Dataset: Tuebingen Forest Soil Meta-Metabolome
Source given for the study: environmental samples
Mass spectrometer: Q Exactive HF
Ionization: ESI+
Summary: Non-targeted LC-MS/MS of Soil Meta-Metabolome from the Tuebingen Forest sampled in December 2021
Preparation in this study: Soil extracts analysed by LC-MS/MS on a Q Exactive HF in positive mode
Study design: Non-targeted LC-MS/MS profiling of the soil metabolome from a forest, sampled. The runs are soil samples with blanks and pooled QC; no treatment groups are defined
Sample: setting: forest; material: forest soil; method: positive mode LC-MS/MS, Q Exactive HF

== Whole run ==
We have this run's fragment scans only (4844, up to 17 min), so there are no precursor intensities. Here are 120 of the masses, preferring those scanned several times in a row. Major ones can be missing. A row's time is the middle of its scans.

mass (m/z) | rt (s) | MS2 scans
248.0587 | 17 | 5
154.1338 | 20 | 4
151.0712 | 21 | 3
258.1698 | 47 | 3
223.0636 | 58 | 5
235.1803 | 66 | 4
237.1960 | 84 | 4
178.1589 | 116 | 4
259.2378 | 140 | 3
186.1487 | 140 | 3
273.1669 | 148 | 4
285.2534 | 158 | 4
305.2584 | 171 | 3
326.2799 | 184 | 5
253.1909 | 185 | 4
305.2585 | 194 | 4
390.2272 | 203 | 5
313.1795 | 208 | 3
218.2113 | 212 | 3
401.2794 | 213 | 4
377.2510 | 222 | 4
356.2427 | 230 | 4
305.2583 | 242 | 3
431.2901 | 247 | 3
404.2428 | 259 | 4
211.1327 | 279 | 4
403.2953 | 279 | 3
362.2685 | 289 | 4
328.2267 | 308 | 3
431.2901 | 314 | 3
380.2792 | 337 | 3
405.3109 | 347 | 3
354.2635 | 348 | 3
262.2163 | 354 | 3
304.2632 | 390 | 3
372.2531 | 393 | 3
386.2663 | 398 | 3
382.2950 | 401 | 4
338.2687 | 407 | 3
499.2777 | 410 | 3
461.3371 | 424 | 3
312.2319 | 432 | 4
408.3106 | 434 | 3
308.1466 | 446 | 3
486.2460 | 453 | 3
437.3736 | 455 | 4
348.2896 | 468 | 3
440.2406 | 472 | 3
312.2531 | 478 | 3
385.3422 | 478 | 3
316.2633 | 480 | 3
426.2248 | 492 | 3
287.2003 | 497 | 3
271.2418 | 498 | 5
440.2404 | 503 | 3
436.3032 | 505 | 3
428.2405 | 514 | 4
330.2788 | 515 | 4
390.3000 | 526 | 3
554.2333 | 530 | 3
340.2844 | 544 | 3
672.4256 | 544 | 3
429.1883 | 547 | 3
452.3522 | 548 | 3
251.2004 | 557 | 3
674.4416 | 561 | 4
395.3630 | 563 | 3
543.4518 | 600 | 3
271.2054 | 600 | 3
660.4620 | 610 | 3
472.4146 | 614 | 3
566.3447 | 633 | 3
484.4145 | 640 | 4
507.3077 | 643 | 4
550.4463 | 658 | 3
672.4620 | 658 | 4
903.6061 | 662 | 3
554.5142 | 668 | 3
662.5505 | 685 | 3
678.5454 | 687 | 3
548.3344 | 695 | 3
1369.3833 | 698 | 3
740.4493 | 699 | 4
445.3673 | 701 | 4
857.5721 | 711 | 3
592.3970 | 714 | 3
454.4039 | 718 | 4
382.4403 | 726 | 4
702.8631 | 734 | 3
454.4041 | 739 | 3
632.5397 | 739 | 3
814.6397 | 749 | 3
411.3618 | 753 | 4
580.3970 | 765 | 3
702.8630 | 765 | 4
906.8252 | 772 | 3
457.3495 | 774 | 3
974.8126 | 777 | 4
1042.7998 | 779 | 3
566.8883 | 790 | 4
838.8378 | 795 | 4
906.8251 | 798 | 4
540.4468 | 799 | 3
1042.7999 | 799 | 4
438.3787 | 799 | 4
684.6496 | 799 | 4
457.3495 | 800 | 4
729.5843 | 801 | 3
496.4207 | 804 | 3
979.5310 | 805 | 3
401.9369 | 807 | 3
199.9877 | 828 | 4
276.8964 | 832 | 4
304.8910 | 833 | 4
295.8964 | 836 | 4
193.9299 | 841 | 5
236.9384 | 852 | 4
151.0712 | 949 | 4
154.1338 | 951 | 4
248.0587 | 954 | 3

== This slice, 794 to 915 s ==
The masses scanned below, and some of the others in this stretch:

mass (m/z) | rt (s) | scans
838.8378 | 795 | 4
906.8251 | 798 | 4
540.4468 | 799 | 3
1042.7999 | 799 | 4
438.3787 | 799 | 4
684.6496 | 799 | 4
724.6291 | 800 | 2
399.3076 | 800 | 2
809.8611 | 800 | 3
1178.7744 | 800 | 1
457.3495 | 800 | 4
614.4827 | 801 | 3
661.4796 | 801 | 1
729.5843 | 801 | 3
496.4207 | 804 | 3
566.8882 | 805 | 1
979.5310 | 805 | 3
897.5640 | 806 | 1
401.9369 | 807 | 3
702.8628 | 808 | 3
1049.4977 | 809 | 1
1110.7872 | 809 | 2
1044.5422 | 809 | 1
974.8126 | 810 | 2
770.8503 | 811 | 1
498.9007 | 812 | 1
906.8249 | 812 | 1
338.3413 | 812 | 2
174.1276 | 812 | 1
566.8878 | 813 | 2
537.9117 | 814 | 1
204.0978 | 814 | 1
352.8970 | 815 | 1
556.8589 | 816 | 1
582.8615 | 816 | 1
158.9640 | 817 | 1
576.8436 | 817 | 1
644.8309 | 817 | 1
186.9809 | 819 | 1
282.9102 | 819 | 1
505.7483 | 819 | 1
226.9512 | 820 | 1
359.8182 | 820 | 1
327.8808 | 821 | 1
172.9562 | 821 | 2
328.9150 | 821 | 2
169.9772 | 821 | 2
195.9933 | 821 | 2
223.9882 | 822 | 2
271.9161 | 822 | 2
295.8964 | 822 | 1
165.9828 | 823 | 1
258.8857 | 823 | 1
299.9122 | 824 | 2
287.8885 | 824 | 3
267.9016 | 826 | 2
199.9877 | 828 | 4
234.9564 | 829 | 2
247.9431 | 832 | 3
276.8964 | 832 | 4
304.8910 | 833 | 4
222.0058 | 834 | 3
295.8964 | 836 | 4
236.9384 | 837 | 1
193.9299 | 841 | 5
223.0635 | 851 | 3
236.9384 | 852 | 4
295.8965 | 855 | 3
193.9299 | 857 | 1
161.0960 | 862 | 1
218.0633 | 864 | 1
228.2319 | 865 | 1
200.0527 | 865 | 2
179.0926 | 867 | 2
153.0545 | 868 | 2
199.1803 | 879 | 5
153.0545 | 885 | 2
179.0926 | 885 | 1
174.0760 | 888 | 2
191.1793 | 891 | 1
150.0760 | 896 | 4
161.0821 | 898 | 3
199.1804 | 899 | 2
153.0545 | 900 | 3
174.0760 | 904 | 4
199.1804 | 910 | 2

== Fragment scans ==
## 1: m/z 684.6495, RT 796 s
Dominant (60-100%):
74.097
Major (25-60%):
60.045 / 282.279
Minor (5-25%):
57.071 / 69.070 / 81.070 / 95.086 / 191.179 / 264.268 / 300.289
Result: Likely formula C42H85NO5 ([M+H]+, ion C42H86NO5+). Confidence 0.99.
Peak assignments:
m/z 57.071 C4H9+
m/z 60.045 C2H6NO+
m/z 69.070 C5H9+
m/z 74.097 C4H12N+
m/z 81.070 C6H9+
m/z 95.086 C7H11+
m/z 191.179 C14H23+
m/z 264.268 C18H34N+
m/z 282.279 C18H36NO+

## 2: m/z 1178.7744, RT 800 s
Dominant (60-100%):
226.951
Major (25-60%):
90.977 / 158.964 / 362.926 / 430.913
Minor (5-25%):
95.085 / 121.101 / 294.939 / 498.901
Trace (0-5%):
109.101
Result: Small ions: 95.085 C7H11+.

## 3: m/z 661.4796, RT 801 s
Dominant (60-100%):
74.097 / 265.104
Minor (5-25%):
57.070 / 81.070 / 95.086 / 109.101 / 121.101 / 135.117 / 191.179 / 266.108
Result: Small ions: 109.101 C8H13+, 95.086 C7H11+, 81.070 C6H9+.

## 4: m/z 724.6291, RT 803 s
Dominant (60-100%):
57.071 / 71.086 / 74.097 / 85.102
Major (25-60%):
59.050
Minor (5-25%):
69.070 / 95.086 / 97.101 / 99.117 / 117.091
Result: Small ions: 117.091 C6H13O2+, 99.117 C7H15+, 97.101 C7H13+, 95.086 C7H11+, 85.102 C6H13+, 69.070 C5H9+.

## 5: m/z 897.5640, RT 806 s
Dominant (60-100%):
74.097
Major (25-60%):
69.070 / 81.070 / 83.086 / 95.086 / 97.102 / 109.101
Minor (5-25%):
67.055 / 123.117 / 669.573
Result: Small ions: 109.101 C8H13+, 97.102 C7H13+, 95.086 C7H11+.

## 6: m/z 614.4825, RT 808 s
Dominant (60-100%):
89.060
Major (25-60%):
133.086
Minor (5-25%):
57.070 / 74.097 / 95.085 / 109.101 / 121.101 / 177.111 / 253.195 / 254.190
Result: Likely formula C31H64O10 ([M+NH4]+, ion C31H68NO10+). Confidence 0.75. Likely class: Organooxygen compounds. A better scan would help confirm this.
Ranked candidates for C31H64O10 [M+NH4]+:
CCCCCCCCCCCCCOCCOCCOCCOCCOCCOCCOCCOCCOCCO (0.28)
something else (0.72)
Peak assignments:
m/z 57.070 C4H9+
m/z 89.060 C4H9O2+
m/z 95.085 C7H11+
m/z 109.101 C8H13+
m/z 177.111 C8H17O4+
m/z 253.195 C19H25+
m/z 254.190 C18H24N+

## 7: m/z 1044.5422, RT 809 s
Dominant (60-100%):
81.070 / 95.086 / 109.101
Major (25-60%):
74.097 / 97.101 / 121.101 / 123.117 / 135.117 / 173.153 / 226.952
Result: Small ions: 173.153 C10H21O2+, 109.101 C8H13+, 97.101 C7H13+, 95.086 C7H11+, 81.070 C6H9+.

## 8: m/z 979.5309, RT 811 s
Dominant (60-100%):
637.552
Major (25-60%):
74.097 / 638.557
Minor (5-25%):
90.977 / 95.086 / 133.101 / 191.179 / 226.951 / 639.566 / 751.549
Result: Small ions: 95.086 C7H11+.

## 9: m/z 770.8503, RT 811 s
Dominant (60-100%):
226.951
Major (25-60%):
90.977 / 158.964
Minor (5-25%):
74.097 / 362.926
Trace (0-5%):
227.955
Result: Likely salt cluster ion. A better scan would help confirm this. Confidence 0.87.

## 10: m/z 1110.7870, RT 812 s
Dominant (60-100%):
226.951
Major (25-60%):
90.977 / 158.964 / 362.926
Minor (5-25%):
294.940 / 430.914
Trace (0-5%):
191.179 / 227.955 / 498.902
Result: Likely salt cluster ion. Confidence 0.89.

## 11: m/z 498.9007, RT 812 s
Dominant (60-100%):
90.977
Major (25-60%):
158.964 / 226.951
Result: Likely salt cluster ion. Confidence 0.96.

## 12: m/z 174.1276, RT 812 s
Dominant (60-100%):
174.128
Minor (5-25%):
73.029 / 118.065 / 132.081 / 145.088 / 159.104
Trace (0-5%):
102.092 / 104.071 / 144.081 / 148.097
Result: Likely 2,2,4-Trimethyl-1,2-dihydroquinoline, CC1=CC(C)(C)Nc2ccccc21 (C12H15N, [M+H]+). Confidence 0.73. Likely class: Quinolines and derivatives.
Ranked candidates for C12H15N [M+H]+:
2,2,4-Trimethyl-1,2-dihydroquinoline, CC1=CC(C)(C)Nc2ccccc21 (0.73)
something else (0.27)
Peak assignments:
m/z 118.065 C8H8N+ (C4H8 lost)
m/z 132.081 C9H10N+ (C3H6 lost)
m/z 144.081 C10H10N+ (C2H6 lost)
m/z 159.104 C11H13N+•
m/z 174.128 C12H16N+ (precursor)

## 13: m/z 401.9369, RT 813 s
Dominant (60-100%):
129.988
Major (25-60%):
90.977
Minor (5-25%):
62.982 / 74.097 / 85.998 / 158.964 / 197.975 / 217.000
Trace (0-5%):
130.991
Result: Likely inorganic or metal-containing ion. Confidence 0.80.

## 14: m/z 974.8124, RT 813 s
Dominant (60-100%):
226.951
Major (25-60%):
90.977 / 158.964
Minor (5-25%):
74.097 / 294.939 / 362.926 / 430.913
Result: Likely salt cluster ion. Confidence 0.88.

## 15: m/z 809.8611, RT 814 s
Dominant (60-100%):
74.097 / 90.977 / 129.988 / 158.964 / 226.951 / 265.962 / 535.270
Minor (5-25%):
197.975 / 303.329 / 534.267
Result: Not annotated.

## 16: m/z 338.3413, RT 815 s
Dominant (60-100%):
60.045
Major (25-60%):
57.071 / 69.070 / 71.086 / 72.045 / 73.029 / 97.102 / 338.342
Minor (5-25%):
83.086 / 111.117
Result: Likely formula C22H43NO ([M+H]+, ion C22H44NO+). Confidence 0.88.
Ranked candidates for C22H43NO [M+H]+:
N-[(E,7R,11R)-3,7,11,15-tetramethylhexadec-2-enyl]acetamide, CC(=O)NCC=C(C)CCCC(C)CCCC(C)CCCC(C)C (0.28)
CCCCCCCCC=CCCCCCCCCCCNC(C)=O (in silico) (0.08)
something else (0.64)
Peak assignments:
m/z 57.071 C4H9+
m/z 60.045 C2H6NO+
m/z 69.070 C5H9+
m/z 71.086 C5H11+
m/z 72.045 C3H6NO+
m/z 83.086 C6H11+
m/z 97.102 C7H13+
m/z 111.117 C8H15+
m/z 338.342 C22H44NO+ (precursor)

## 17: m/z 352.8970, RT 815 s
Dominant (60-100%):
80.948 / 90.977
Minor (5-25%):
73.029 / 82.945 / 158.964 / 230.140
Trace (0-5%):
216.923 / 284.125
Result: Likely inorganic or metal-containing ion. Confidence 0.80.

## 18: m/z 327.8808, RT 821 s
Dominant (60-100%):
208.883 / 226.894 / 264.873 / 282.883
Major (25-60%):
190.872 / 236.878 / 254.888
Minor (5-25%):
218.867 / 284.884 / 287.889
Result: Likely inorganic or metal-containing ion. Confidence 0.65.

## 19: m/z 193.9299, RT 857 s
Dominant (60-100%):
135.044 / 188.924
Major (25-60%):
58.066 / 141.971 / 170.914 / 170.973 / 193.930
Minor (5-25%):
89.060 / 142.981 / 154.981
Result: Likely inorganic or metal-containing ion. A better scan would help confirm this. Confidence 0.78.

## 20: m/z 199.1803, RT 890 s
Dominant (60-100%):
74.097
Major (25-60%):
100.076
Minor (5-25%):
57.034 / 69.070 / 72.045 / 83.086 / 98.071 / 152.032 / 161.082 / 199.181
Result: Likely formula C11H22N2O ([M+H]+, ion C11H23N2O+). Confidence 0.97. Likely class: Organic carbonic acids and derivatives.
Ranked candidates for C11H22N2O [M+H]+:
3-cyclohexyl-1,1-diethylurea, CCN(CC)C(=O)NC1CCCCC1 (0.30)
something else (0.70)
Peak assignments:
m/z 57.034 C3H5O+ (C8H18N2 lost)
m/z 69.070 C5H9+ (C6H14N2O lost)
m/z 72.045 C3H6NO+ (C8H17N lost)
m/z 74.097 C4H12N+ (C7H11NO lost)
m/z 83.086 C6H11+ (C5H12N2O lost)
m/z 100.076 C5H10NO+ (C6H13N lost)
m/z 199.181 C11H23N2O+ (precursor)

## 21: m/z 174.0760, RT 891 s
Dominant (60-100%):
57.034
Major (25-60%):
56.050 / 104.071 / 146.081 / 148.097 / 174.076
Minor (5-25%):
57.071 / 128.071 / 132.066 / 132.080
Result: Ion formula C7H12NO4+; adduct and structure open. Confidence 0.98.
Ranked candidates for C7H11NO4 [M+H]+:
2-(2-oxobutanoylamino)propanoic acid, CCC(=O)C(=O)NC(C)C(=O)O (0.19)
something else (0.81)
Peak assignments:
m/z 56.050 C3H6N+ (C4H6O4 lost)
m/z 57.034 C3H5O+ (C4H7NO3 lost)
m/z 57.071 C4H9+ (C3H3NO4 lost)
m/z 104.071 C4H10NO2+ (C3H2O2 lost)
m/z 128.071 C6H10NO2+ (CH2O2 lost)
m/z 132.066 C5H10NO3+ (C2H2O lost)
m/z 146.081 C6H12NO3+ (CO lost)
m/z 174.076 C7H12NO4+ (precursor)

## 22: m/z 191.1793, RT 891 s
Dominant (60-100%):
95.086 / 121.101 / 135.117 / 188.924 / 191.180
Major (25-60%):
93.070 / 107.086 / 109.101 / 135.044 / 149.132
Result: Ion formula C14H23+; adduct and structure open. Confidence 0.99.
Peak assignments:
m/z 93.070 C7H9+ (C7H14 lost)
m/z 95.086 C7H11+ (C7H12 lost)
m/z 107.086 C8H11+ (C6H12 lost)
m/z 109.101 C8H13+ (C6H10 lost)
m/z 149.132 C11H17+ (C3H6 lost)
m/z 191.180 C14H23+ (precursor)

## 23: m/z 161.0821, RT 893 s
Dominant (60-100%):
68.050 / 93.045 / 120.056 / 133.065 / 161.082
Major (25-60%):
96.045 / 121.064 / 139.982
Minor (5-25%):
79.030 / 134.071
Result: Ion formula C8H9N4+; adduct and structure open. Confidence 0.96.
Peak assignments:
m/z 68.050 C4H6N+ (C4H3N3 lost)
m/z 79.030 C4H3N2+ (C4H6N2 lost)
m/z 93.045 C5H5N2+ (C3H4N2 lost)
m/z 120.056 C6H6N3+ (C2H3N lost)
m/z 121.064 C6H7N3+•
m/z 161.082 C8H9N4+ (precursor)

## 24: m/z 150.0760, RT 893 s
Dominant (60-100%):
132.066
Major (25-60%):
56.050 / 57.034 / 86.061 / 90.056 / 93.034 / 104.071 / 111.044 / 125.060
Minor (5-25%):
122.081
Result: Likely formula C5H11NO4 ([M+H]+, ion C5H12NO4+). Confidence 0.93.
Peak assignments:
m/z 56.050 C3H6N+ (C2H6O4 lost)
m/z 57.034 C3H5O+ (C2H7NO3 lost)
m/z 86.061 C4H8NO+ (CH2O2 + H2O lost)
m/z 90.056 C3H8NO2+ (C2H4O2 lost)
m/z 104.071 C4H10NO2+ (CH2O2 lost)
m/z 122.081 C4H12NO3+ (CO lost)
m/z 132.066 C5H10NO3+ (H2O lost)

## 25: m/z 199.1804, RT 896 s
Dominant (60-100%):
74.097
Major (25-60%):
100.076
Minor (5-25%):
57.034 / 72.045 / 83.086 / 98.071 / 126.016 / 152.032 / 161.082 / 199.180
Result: Likely formula C11H22N2O ([M+H]+, ion C11H23N2O+). Confidence 0.97. Likely class: Organic carbonic acids and derivatives.
Ranked candidates for C11H22N2O [M+H]+:
3-cyclohexyl-1,1-diethylurea, CCN(CC)C(=O)NC1CCCCC1 (0.30)
something else (0.70)
Peak assignments:
m/z 57.034 C3H5O+ (C8H18N2 lost)
m/z 72.045 C3H6NO+ (C8H17N lost)
m/z 74.097 C4H12N+ (C7H11NO lost)
m/z 83.086 C6H11+ (C5H12N2O lost)
m/z 100.076 C5H10NO+ (C6H13N lost)
m/z 199.180 C11H23N2O+ (precursor)

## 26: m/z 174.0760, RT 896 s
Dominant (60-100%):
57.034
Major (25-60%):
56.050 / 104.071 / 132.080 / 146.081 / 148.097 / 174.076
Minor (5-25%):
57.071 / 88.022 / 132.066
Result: Ion formula C7H12NO4+; adduct and structure open. Confidence 0.98.
Ranked candidates for C7H11NO4 [M+H]+:
2-(2-oxobutanoylamino)propanoic acid, CCC(=O)C(=O)NC(C)C(=O)O (0.19)
something else (0.81)
Peak assignments:
m/z 56.050 C3H6N+ (C4H6O4 lost)
m/z 57.034 C3H5O+ (C4H7NO3 lost)
m/z 57.071 C4H9+ (C3H3NO4 lost)
m/z 104.071 C4H10NO2+ (C3H2O2 lost)
m/z 132.066 C5H10NO3+ (C2H2O lost)
m/z 146.081 C6H12NO3+ (CO lost)
m/z 174.076 C7H12NO4+ (precursor)

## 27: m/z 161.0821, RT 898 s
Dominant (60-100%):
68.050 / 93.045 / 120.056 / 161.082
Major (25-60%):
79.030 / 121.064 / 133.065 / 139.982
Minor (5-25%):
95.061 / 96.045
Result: Ion formula C8H9N4+; adduct and structure open. Confidence 0.96.
Peak assignments:
m/z 68.050 C4H6N+ (C4H3N3 lost)
m/z 79.030 C4H3N2+ (C4H6N2 lost)
m/z 93.045 C5H5N2+ (C3H4N2 lost)
m/z 95.061 C5H7N2+ (C3H2N2 lost)
m/z 120.056 C6H6N3+ (C2H3N lost)
m/z 121.064 C6H7N3+•
m/z 161.082 C8H9N4+ (precursor)

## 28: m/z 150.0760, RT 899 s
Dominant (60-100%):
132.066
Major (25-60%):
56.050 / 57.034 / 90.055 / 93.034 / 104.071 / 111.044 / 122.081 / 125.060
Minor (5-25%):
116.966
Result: Likely formula C5H11NO4 ([M+H]+, ion C5H12NO4+). Confidence 0.93.
Peak assignments:
m/z 56.050 C3H6N+ (C2H6O4 lost)
m/z 57.034 C3H5O+ (C2H7NO3 lost)
m/z 90.055 C3H8NO2+ (C2H4O2 lost)
m/z 104.071 C4H10NO2+ (CH2O2 lost)
m/z 122.081 C4H12NO3+ (CO lost)
m/z 132.066 C5H10NO3+ (H2O lost)

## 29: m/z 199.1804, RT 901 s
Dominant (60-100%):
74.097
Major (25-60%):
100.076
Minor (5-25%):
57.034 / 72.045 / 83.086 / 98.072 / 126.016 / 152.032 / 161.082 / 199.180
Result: Likely formula C11H22N2O ([M+H]+, ion C11H23N2O+). Confidence 0.96. Likely class: Organic carbonic acids and derivatives.
Ranked candidates for C11H22N2O [M+H]+:
3-cyclohexyl-1,1-diethylurea, CCN(CC)C(=O)NC1CCCCC1 (0.29)
something else (0.71)
Peak assignments:
m/z 57.034 C3H5O+ (C8H18N2 lost)
m/z 72.045 C3H6NO+ (C8H17N lost)
m/z 74.097 C4H12N+ (C7H11NO lost)
m/z 83.086 C6H11+ (C5H12N2O lost)
m/z 100.076 C5H10NO+ (C6H13N lost)
m/z 199.180 C11H23N2O+ (precursor)

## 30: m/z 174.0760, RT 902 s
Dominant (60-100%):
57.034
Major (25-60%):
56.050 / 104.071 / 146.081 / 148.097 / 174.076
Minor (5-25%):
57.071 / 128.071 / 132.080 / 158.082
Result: Ion formula C7H12NO4+; adduct and structure open. Confidence 0.98.
Ranked candidates for C7H11NO4 [M+H]+:
2-(2-oxobutanoylamino)propanoic acid, CCC(=O)C(=O)NC(C)C(=O)O (0.19)
something else (0.81)
Peak assignments:
m/z 56.050 C3H6N+ (C4H6O4 lost)
m/z 57.034 C3H5O+ (C4H7NO3 lost)
m/z 57.071 C4H9+ (C3H3NO4 lost)
m/z 104.071 C4H10NO2+ (C3H2O2 lost)
m/z 128.071 C6H10NO2+ (CH2O2 lost)
m/z 146.081 C6H12NO3+ (CO lost)
m/z 174.076 C7H12NO4+ (precursor)

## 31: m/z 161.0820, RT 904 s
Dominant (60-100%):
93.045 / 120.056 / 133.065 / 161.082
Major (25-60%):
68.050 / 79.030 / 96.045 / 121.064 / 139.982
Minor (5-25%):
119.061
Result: Ion formula C8H9N4+; adduct and structure open. Confidence 0.96.
Peak assignments:
m/z 68.050 C4H6N+ (C4H3N3 lost)
m/z 79.030 C4H3N2+ (C4H6N2 lost)
m/z 93.045 C5H5N2+ (C3H4N2 lost)
m/z 119.061 C7H7N2+ (CH2N2 lost)
m/z 120.056 C6H6N3+ (C2H3N lost)
m/z 121.064 C6H7N3+•
m/z 161.082 C8H9N4+ (precursor)

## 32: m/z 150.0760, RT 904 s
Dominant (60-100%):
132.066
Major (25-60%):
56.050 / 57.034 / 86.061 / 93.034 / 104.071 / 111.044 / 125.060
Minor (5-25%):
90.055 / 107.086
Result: Likely formula C5H11NO4 ([M+H]+, ion C5H12NO4+). Confidence 0.93.
Peak assignments:
m/z 56.050 C3H6N+ (C2H6O4 lost)
m/z 57.034 C3H5O+ (C2H7NO3 lost)
m/z 86.061 C4H8NO+ (CH2O2 + H2O lost)
m/z 90.055 C3H8NO2+ (C2H4O2 lost)
m/z 104.071 C4H10NO2+ (CH2O2 lost)
m/z 132.066 C5H10NO3+ (H2O lost)

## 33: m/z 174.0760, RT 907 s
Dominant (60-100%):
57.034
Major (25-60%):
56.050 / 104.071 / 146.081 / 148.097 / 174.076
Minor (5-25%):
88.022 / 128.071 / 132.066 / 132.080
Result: Ion formula C7H12NO4+; adduct and structure open. Confidence 0.98.
Ranked candidates for C7H11NO4 [M+H]+:
2-(2-oxobutanoylamino)propanoic acid, CCC(=O)C(=O)NC(C)C(=O)O (0.19)
something else (0.81)
Peak assignments:
m/z 56.050 C3H6N+ (C4H6O4 lost)
m/z 57.034 C3H5O+ (C4H7NO3 lost)
m/z 104.071 C4H10NO2+ (C3H2O2 lost)
m/z 128.071 C6H10NO2+ (CH2O2 lost)
m/z 132.066 C5H10NO3+ (C2H2O lost)
m/z 146.081 C6H12NO3+ (CO lost)
m/z 174.076 C7H12NO4+ (precursor)

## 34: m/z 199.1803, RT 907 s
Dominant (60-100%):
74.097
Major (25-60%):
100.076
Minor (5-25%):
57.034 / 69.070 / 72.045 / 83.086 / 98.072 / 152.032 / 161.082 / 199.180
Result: Likely formula C11H22N2O ([M+H]+, ion C11H23N2O+). Confidence 0.95. Likely class: Organic carbonic acids and derivatives.
Ranked candidates for C11H22N2O [M+H]+:
3-cyclohexyl-1,1-diethylurea, CCN(CC)C(=O)NC1CCCCC1 (0.29)
something else (0.71)
Peak assignments:
m/z 57.034 C3H5O+ (C8H18N2 lost)
m/z 69.070 C5H9+ (C6H14N2O lost)
m/z 72.045 C3H6NO+ (C8H17N lost)
m/z 74.097 C4H12N+ (C7H11NO lost)
m/z 83.086 C6H11+ (C5H12N2O lost)
m/z 100.076 C5H10NO+ (C6H13N lost)
m/z 199.180 C11H23N2O+ (precursor)

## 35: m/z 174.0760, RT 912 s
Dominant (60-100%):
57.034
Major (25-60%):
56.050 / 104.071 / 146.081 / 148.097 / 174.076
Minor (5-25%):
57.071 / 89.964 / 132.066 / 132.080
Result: Ion formula C7H12NO4+; adduct and structure open. Confidence 0.98.
Ranked candidates for C7H11NO4 [M+H]+:
2-(2-oxobutanoylamino)propanoic acid, CCC(=O)C(=O)NC(C)C(=O)O (0.19)
something else (0.81)
Peak assignments:
m/z 56.050 C3H6N+ (C4H6O4 lost)
m/z 57.034 C3H5O+ (C4H7NO3 lost)
m/z 57.071 C4H9+ (C3H3NO4 lost)
m/z 104.071 C4H10NO2+ (C3H2O2 lost)
m/z 132.066 C5H10NO3+ (C2H2O lost)
m/z 146.081 C6H12NO3+ (CO lost)
m/z 174.076 C7H12NO4+ (precursor)

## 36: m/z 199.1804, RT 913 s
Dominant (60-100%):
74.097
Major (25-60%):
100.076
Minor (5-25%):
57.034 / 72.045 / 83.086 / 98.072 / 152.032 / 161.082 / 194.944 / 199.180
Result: Likely formula C11H22N2O ([M+H]+, ion C11H23N2O+). Confidence 0.95. Likely class: Organic carbonic acids and derivatives.
Ranked candidates for C11H22N2O [M+H]+:
3-cyclohexyl-1,1-diethylurea, CCN(CC)C(=O)NC1CCCCC1 (0.29)
something else (0.71)
Peak assignments:
m/z 57.034 C3H5O+ (C8H18N2 lost)
m/z 72.045 C3H6NO+ (C8H17N lost)
m/z 74.097 C4H12N+ (C7H11NO lost)
m/z 83.086 C6H11+ (C5H12N2O lost)
m/z 100.076 C5H10NO+ (C6H13N lost)
m/z 199.180 C11H23N2O+ (precursor)

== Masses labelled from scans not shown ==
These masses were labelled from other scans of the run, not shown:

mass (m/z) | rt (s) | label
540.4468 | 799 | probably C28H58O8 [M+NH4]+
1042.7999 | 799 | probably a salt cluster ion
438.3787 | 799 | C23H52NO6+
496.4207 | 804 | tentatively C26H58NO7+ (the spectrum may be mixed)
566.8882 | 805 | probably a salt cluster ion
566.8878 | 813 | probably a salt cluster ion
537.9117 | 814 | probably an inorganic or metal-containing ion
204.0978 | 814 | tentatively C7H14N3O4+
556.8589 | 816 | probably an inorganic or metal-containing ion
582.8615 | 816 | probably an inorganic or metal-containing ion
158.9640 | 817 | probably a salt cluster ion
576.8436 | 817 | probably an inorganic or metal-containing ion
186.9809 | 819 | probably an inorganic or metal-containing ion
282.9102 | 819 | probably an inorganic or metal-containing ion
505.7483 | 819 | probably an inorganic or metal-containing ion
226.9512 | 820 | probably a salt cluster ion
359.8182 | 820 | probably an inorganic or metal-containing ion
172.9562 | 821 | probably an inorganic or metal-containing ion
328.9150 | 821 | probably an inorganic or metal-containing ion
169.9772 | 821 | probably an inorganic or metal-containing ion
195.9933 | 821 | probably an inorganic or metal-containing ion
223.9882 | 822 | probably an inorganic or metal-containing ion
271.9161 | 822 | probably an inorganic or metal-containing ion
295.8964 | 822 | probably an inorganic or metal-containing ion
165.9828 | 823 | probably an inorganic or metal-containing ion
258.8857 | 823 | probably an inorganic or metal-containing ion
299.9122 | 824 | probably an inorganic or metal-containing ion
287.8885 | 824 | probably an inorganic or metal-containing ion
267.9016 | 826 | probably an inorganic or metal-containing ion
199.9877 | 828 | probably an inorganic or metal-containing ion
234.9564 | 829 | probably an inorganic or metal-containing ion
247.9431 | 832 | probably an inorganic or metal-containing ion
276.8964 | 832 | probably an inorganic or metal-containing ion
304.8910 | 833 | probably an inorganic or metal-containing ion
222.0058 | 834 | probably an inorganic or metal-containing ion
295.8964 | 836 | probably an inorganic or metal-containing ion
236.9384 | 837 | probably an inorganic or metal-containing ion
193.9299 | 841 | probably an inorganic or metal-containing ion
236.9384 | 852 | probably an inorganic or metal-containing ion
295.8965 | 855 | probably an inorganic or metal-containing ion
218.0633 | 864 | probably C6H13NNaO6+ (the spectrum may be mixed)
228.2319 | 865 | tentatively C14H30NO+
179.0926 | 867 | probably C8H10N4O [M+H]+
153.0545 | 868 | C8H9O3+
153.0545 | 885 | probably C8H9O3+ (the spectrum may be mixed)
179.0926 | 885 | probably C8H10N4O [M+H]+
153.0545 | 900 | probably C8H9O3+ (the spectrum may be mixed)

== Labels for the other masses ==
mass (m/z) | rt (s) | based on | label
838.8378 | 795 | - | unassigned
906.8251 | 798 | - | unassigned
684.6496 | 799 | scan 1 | probably C42H85NO5 [M+H]+
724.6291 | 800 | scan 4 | unassigned
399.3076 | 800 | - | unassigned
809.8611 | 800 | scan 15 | unassigned
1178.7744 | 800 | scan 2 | unassigned
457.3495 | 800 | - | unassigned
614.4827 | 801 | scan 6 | probably C31H64O10 [M+NH4]+
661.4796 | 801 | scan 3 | unassigned
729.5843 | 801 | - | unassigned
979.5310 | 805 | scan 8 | unassigned
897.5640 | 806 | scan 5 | unassigned
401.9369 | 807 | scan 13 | probably an inorganic or metal-containing ion
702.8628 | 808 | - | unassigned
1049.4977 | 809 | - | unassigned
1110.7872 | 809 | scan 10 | probably a salt cluster ion
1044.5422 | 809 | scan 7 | unassigned
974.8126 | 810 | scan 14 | probably a salt cluster ion
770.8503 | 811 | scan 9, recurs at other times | probably a salt cluster ion (perhaps background, or a peak's tail)
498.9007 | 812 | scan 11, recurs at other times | probably a salt cluster ion (perhaps background, or a peak's tail)
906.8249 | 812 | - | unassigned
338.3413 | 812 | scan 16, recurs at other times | probably C22H43NO [M+H]+ (perhaps background, or a peak's tail)
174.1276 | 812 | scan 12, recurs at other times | likely 2,2,4-Trimethyl-1,2-dihydroquinoline, C12H15N [M+H]+, usually a lab contaminant (perhaps background, or a peak's tail)
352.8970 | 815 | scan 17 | probably an inorganic or metal-containing ion
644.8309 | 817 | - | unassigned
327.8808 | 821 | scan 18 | probably an inorganic or metal-containing ion
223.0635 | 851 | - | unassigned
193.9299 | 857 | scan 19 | probably an inorganic or metal-containing ion
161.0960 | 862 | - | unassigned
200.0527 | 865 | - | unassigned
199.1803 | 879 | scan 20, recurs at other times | probably C11H22N2O [M+H]+ (perhaps background, or a peak's tail)
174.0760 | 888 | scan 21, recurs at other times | C7H12NO4+ (perhaps background, or a peak's tail)
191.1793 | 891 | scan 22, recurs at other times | C14H23+ (perhaps background, or a peak's tail)
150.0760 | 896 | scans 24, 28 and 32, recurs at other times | probably C5H11NO4 [M+H]+ (perhaps background, or a peak's tail)
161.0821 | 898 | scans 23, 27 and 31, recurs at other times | C8H9N4+ (perhaps background, or a peak's tail)
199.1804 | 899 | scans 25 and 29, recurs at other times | probably C11H22N2O [M+H]+ (perhaps background, or a peak's tail)
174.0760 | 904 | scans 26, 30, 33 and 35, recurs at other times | C7H12NO4+ (perhaps background, or a peak's tail)
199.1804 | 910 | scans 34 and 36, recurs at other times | probably C11H22N2O [M+H]+ (perhaps background, or a peak's tail)